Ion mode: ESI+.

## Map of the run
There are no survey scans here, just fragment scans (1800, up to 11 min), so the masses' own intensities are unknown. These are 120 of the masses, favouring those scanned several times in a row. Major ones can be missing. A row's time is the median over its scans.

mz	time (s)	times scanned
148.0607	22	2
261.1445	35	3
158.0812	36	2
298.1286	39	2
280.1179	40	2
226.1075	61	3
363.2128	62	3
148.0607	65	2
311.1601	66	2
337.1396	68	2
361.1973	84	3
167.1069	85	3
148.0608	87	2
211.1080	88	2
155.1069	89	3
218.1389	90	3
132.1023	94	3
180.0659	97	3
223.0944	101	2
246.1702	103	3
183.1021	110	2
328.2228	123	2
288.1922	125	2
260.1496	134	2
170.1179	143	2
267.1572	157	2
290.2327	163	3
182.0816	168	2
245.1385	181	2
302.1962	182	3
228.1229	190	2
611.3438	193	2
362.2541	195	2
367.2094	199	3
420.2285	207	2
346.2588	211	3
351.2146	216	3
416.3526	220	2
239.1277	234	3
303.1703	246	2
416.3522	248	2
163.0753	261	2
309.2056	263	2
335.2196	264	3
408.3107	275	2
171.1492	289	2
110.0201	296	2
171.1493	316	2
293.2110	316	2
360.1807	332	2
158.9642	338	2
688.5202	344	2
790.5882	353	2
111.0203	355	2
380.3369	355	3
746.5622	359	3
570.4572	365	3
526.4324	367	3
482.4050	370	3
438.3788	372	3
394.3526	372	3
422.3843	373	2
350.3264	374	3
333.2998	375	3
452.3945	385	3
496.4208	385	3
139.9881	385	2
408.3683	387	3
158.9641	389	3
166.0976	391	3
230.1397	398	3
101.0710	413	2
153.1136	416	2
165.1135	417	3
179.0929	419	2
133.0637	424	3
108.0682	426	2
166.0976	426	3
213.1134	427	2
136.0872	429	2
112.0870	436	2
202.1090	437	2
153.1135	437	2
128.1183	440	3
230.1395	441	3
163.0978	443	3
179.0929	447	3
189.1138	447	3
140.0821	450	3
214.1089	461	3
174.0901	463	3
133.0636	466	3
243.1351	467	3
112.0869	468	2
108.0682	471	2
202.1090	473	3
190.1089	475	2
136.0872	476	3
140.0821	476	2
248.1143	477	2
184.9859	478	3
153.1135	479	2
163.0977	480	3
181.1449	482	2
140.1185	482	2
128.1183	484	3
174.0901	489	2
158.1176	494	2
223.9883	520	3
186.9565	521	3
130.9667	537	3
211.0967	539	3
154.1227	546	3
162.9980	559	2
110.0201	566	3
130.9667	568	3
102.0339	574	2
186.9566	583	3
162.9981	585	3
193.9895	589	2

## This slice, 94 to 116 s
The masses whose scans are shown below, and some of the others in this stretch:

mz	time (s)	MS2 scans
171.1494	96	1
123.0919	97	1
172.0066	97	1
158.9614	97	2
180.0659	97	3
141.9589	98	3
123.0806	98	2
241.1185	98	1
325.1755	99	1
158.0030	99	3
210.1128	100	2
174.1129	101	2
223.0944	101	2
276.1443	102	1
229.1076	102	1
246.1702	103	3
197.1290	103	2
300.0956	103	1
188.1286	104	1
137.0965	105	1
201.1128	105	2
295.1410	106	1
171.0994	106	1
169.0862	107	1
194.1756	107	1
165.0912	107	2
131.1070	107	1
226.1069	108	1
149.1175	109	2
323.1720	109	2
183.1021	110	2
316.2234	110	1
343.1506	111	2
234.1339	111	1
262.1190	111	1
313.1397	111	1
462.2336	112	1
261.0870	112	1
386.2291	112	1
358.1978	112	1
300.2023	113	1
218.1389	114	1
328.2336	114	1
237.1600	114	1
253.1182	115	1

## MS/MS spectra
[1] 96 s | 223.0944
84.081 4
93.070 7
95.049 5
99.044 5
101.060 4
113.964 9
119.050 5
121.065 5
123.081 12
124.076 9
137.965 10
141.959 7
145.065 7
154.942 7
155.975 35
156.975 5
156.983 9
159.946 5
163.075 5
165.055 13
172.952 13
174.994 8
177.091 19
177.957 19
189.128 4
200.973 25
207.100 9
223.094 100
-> Low-mass fragments fit 123.081 C8H11O+, 101.060 C5H9O2+, 99.044 C5H7O2+, 93.070 C7H9+, 84.081 C5H10N+.

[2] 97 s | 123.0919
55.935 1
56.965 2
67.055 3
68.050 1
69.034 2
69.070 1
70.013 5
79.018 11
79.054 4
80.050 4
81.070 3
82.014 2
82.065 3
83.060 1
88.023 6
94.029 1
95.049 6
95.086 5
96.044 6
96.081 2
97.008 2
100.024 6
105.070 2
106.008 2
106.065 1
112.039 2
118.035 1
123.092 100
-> Losses from the precursor: HCN to 96.081. Tentative composition C7H11N2+. The call may need more than this one scan.

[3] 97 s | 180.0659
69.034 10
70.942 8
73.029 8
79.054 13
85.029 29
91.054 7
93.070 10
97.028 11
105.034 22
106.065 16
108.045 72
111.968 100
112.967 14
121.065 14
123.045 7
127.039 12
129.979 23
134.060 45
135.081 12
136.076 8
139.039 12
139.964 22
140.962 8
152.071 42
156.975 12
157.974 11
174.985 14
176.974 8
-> Losses from the precursor: CO to 152.071, CH2O2 to 134.060, C2H2O3 to 106.065, C2H5NO2 to 105.034. Composition C9H10NO3+; not identified further.
Chance of each structure: 9% 2-[2-formyl-5-(hydroxymethyl)pyrrol-1-yl]propanoic acid, CC(C(=O)O)n1c(C=O)ccc1CO as [M+H-H2O]+ (in silico) | 8% CC1C(=O)OCc2ccc(C=O)n21 as [M+H]+ | 83% none of these

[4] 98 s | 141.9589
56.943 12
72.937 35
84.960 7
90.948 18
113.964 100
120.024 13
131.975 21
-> Reads as inorganic or metal-containing ion.

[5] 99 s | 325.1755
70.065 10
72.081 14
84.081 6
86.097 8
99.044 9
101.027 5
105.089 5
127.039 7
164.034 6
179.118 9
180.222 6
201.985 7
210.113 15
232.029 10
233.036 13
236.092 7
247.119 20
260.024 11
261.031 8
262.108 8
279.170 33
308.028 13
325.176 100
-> Losses from the precursor: CH2O2 to 279.170, C6H10O4 to 179.118. Tentative composition C16H25N2O5+. This scan alone may not settle the call.

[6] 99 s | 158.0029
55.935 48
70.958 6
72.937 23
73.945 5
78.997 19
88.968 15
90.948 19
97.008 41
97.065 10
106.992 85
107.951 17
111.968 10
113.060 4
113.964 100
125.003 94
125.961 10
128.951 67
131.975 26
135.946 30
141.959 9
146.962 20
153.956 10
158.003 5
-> Likely iron adduct ion: FeC5H10O2+.

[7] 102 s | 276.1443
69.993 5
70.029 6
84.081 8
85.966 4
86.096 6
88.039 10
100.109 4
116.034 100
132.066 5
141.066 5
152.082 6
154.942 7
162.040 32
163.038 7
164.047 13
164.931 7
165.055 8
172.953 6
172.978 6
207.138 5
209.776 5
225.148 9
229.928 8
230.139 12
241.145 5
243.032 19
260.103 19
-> Losses from the precursor: CH2O2 to 230.139. Fragments: 230.139 C11H20NO4+, 162.040 C5H8NO5+, 116.034 C4H6NO3+. Tentative composition C12H22NO6+. Class: Carboxylic acids and derivatives.

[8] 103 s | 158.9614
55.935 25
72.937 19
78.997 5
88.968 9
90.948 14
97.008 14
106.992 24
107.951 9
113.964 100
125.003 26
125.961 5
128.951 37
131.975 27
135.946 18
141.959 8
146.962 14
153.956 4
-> Reads as salt cluster ion.

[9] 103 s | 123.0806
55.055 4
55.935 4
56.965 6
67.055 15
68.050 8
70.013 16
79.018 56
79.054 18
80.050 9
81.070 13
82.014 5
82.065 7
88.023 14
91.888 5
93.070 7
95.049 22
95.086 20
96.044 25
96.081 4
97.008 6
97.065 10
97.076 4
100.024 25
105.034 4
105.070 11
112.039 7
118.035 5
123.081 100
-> Losses from the precursor: H2O to 105.070, CO to 95.086, C2H4 to 95.049, C2H2O to 81.070. Assigned ions: 95.086 C7H11+, 95.049 C6H7O+, 79.054 C6H7+, 79.018 C5H3O+. Ion C8H11O+, likely [M+H]+ of C8H10O; structure open.
Chance of each structure for C8H10O [M+H]+: 12% 1-Phenylethanol, CC(O)c1ccccc1 | 5% 2-Phenylethanol, OCCc1ccccc1 | 5% 2-Methylbenzyl alcohol, Cc1ccccc1CO | 78% none of these

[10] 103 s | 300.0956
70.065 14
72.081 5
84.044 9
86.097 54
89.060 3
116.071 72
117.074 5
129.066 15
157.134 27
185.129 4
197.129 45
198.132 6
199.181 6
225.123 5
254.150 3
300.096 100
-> Low-mass fragments fit 129.066 C5H9N2O2+, 116.071 C5H10NO2+, 86.097 C5H12N+, 84.044 C4H6NO+, 70.065 C4H8N+.

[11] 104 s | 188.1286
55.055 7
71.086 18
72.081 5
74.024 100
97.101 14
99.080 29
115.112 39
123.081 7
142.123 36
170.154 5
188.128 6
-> Losses from the precursor: CH2O2 to 142.123. Tentatively 2-amino-4-oxononanoic acid, CCCCCC(=O)CC(N)C(=O)O (C9H17NO3, [M+H]+).
Chance of each structure for C9H17NO3 [M+H]+: 70% 2-amino-4-oxononanoic acid, CCCCCC(=O)CC(N)C(=O)O | 30% none of these

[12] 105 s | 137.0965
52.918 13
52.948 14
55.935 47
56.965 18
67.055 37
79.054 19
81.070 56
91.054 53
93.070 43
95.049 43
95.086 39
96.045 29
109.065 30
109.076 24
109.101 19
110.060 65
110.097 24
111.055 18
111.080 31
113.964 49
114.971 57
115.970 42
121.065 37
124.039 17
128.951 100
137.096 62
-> Losses from the precursor: C2H4 to 109.065, C2H2O to 95.086, C3H6 to 95.049, C2H6O to 91.054. Composition C9H13O+; not identified further.

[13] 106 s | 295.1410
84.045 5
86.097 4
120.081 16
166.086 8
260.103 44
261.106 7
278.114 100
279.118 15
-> Losses from the precursor: NH3 to 278.114, H2O + NH3 to 260.103. Peaks explained: 278.114 C13H16N3O4+, 260.103 C13H14N3O3+, 166.086 C9H12NO2+, 120.081 C8H10N+, 86.097 C5H12N+, 84.045 C4H6NO+. Ion C13H19N4O4+, likely [M+NH4]+ of C13H15N3O4; structure open.

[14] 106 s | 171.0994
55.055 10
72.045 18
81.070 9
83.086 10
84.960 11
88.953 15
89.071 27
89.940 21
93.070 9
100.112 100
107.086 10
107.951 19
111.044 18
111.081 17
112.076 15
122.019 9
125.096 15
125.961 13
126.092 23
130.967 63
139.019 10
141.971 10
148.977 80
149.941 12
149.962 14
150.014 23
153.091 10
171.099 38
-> Composition C7H16NaO3+; not identified further. Another ion of the same compound would help confirm this. Some main peaks are unassigned, so the spectrum may be mixed.

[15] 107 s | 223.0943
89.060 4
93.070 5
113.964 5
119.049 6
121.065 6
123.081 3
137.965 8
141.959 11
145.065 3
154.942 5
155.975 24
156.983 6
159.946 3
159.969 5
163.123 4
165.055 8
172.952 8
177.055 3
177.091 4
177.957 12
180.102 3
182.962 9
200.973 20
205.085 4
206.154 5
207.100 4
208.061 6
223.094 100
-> Losses from the precursor: H2O to 205.085. Tentative composition C10H16NaO4+. This scan alone may not settle the call.

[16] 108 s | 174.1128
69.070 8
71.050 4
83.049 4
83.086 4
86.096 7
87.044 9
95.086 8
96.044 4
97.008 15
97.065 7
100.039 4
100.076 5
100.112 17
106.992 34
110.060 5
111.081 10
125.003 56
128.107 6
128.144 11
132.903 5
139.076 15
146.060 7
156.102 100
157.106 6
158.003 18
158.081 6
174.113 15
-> Losses from the precursor: H2O to 156.102, H2O + NH3 to 139.076, C2H2O3 to 100.112. Fragment formulas: 156.102 C8H14NO2+, 139.076 C8H11O2+, 100.112 C6H14N+. Composition C8H16NO3+; not identified further.

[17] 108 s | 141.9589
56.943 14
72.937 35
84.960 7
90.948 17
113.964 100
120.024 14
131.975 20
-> Reads as inorganic or metal-containing ion.

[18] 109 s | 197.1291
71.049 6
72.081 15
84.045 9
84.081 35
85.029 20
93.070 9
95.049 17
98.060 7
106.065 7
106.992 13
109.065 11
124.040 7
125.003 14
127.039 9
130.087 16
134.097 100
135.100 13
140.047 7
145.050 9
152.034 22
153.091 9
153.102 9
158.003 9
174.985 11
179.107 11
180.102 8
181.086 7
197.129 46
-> Tentative composition C10H17N2O2+.

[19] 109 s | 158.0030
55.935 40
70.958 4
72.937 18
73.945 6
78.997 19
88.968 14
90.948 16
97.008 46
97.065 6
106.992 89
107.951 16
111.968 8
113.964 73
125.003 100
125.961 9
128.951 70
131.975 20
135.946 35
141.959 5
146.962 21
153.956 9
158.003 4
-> Likely iron adduct ion: FeC5H10O2+.

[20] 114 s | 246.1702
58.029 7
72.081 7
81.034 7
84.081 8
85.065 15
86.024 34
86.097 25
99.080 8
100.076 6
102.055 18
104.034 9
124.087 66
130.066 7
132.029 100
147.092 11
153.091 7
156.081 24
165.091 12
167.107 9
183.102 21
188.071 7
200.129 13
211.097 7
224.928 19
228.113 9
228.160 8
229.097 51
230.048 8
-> Losses from the precursor: C2H6O to 200.129. Tentative composition C12H24NO4+.

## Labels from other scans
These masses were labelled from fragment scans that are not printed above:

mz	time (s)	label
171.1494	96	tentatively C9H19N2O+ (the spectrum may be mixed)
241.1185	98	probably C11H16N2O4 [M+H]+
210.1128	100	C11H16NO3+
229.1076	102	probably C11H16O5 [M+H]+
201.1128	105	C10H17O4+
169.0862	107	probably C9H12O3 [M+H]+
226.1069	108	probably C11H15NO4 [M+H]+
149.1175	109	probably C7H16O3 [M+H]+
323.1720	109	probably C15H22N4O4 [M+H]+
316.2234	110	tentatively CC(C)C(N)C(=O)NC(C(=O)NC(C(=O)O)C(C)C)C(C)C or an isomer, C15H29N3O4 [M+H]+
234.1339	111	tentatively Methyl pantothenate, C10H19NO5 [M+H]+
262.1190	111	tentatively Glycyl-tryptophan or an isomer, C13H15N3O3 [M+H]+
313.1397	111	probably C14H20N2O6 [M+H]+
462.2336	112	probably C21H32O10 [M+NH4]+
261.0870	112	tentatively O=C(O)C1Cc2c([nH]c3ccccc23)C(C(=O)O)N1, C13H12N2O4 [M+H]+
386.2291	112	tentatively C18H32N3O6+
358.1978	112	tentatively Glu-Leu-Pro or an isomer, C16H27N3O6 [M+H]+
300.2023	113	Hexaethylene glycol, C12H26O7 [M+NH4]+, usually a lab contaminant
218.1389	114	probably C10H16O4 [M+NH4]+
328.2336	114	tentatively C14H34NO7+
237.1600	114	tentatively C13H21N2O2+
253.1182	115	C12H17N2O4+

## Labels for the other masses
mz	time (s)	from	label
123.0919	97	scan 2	tentatively C7H11N2+
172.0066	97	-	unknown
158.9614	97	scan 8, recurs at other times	probably a salt cluster ion (perhaps background, or a peak's tail)
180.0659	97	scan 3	C9H10NO3+
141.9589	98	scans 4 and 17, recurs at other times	probably an inorganic or metal-containing ion (perhaps background, or a peak's tail)
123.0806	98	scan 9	probably C8H10O [M+H]+
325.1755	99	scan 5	tentatively C16H25N2O5+
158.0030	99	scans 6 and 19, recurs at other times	probably an iron adduct ion (perhaps background, or a peak's tail)
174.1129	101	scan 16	probably C8H16NO3+
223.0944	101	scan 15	tentatively C10H16NaO4+
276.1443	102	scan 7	tentatively C12H22NO6+
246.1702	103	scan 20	tentatively C12H24NO4+
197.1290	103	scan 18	tentatively C10H17N2O2+
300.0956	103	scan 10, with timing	probably [M+Na]+ of the molecule that gives 295.1410 (C13H15N3O4)
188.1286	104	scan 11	tentatively 2-amino-4-oxononanoic acid, C9H17NO3 [M+H]+
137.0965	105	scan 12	probably C9H13O+
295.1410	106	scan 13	probably C13H15N3O4 [M+NH4]+
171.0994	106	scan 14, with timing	probably [M+Na]+ of the molecule that gives 149.1175 (C7H16O3)
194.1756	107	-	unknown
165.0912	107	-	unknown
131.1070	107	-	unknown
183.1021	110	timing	probably [M+H-H2O]+ of the molecule that gives 218.1389 (C10H16O4)
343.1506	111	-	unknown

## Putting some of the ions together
- At 106 s, 2 masses probably come from one molecule, C13H15N3O4: 295.1410 [M+NH4]+ and 300.0956 [M+Na]+.
- At 109 s, 2 masses probably come from one molecule, C7H16O3: 149.1175 [M+H]+ and 171.0994 [M+Na]+.
- At 114 s, 2 masses probably come from one molecule, C10H16O4: 218.1389 [M+NH4]+ and 183.1021 [M+H-H2O]+.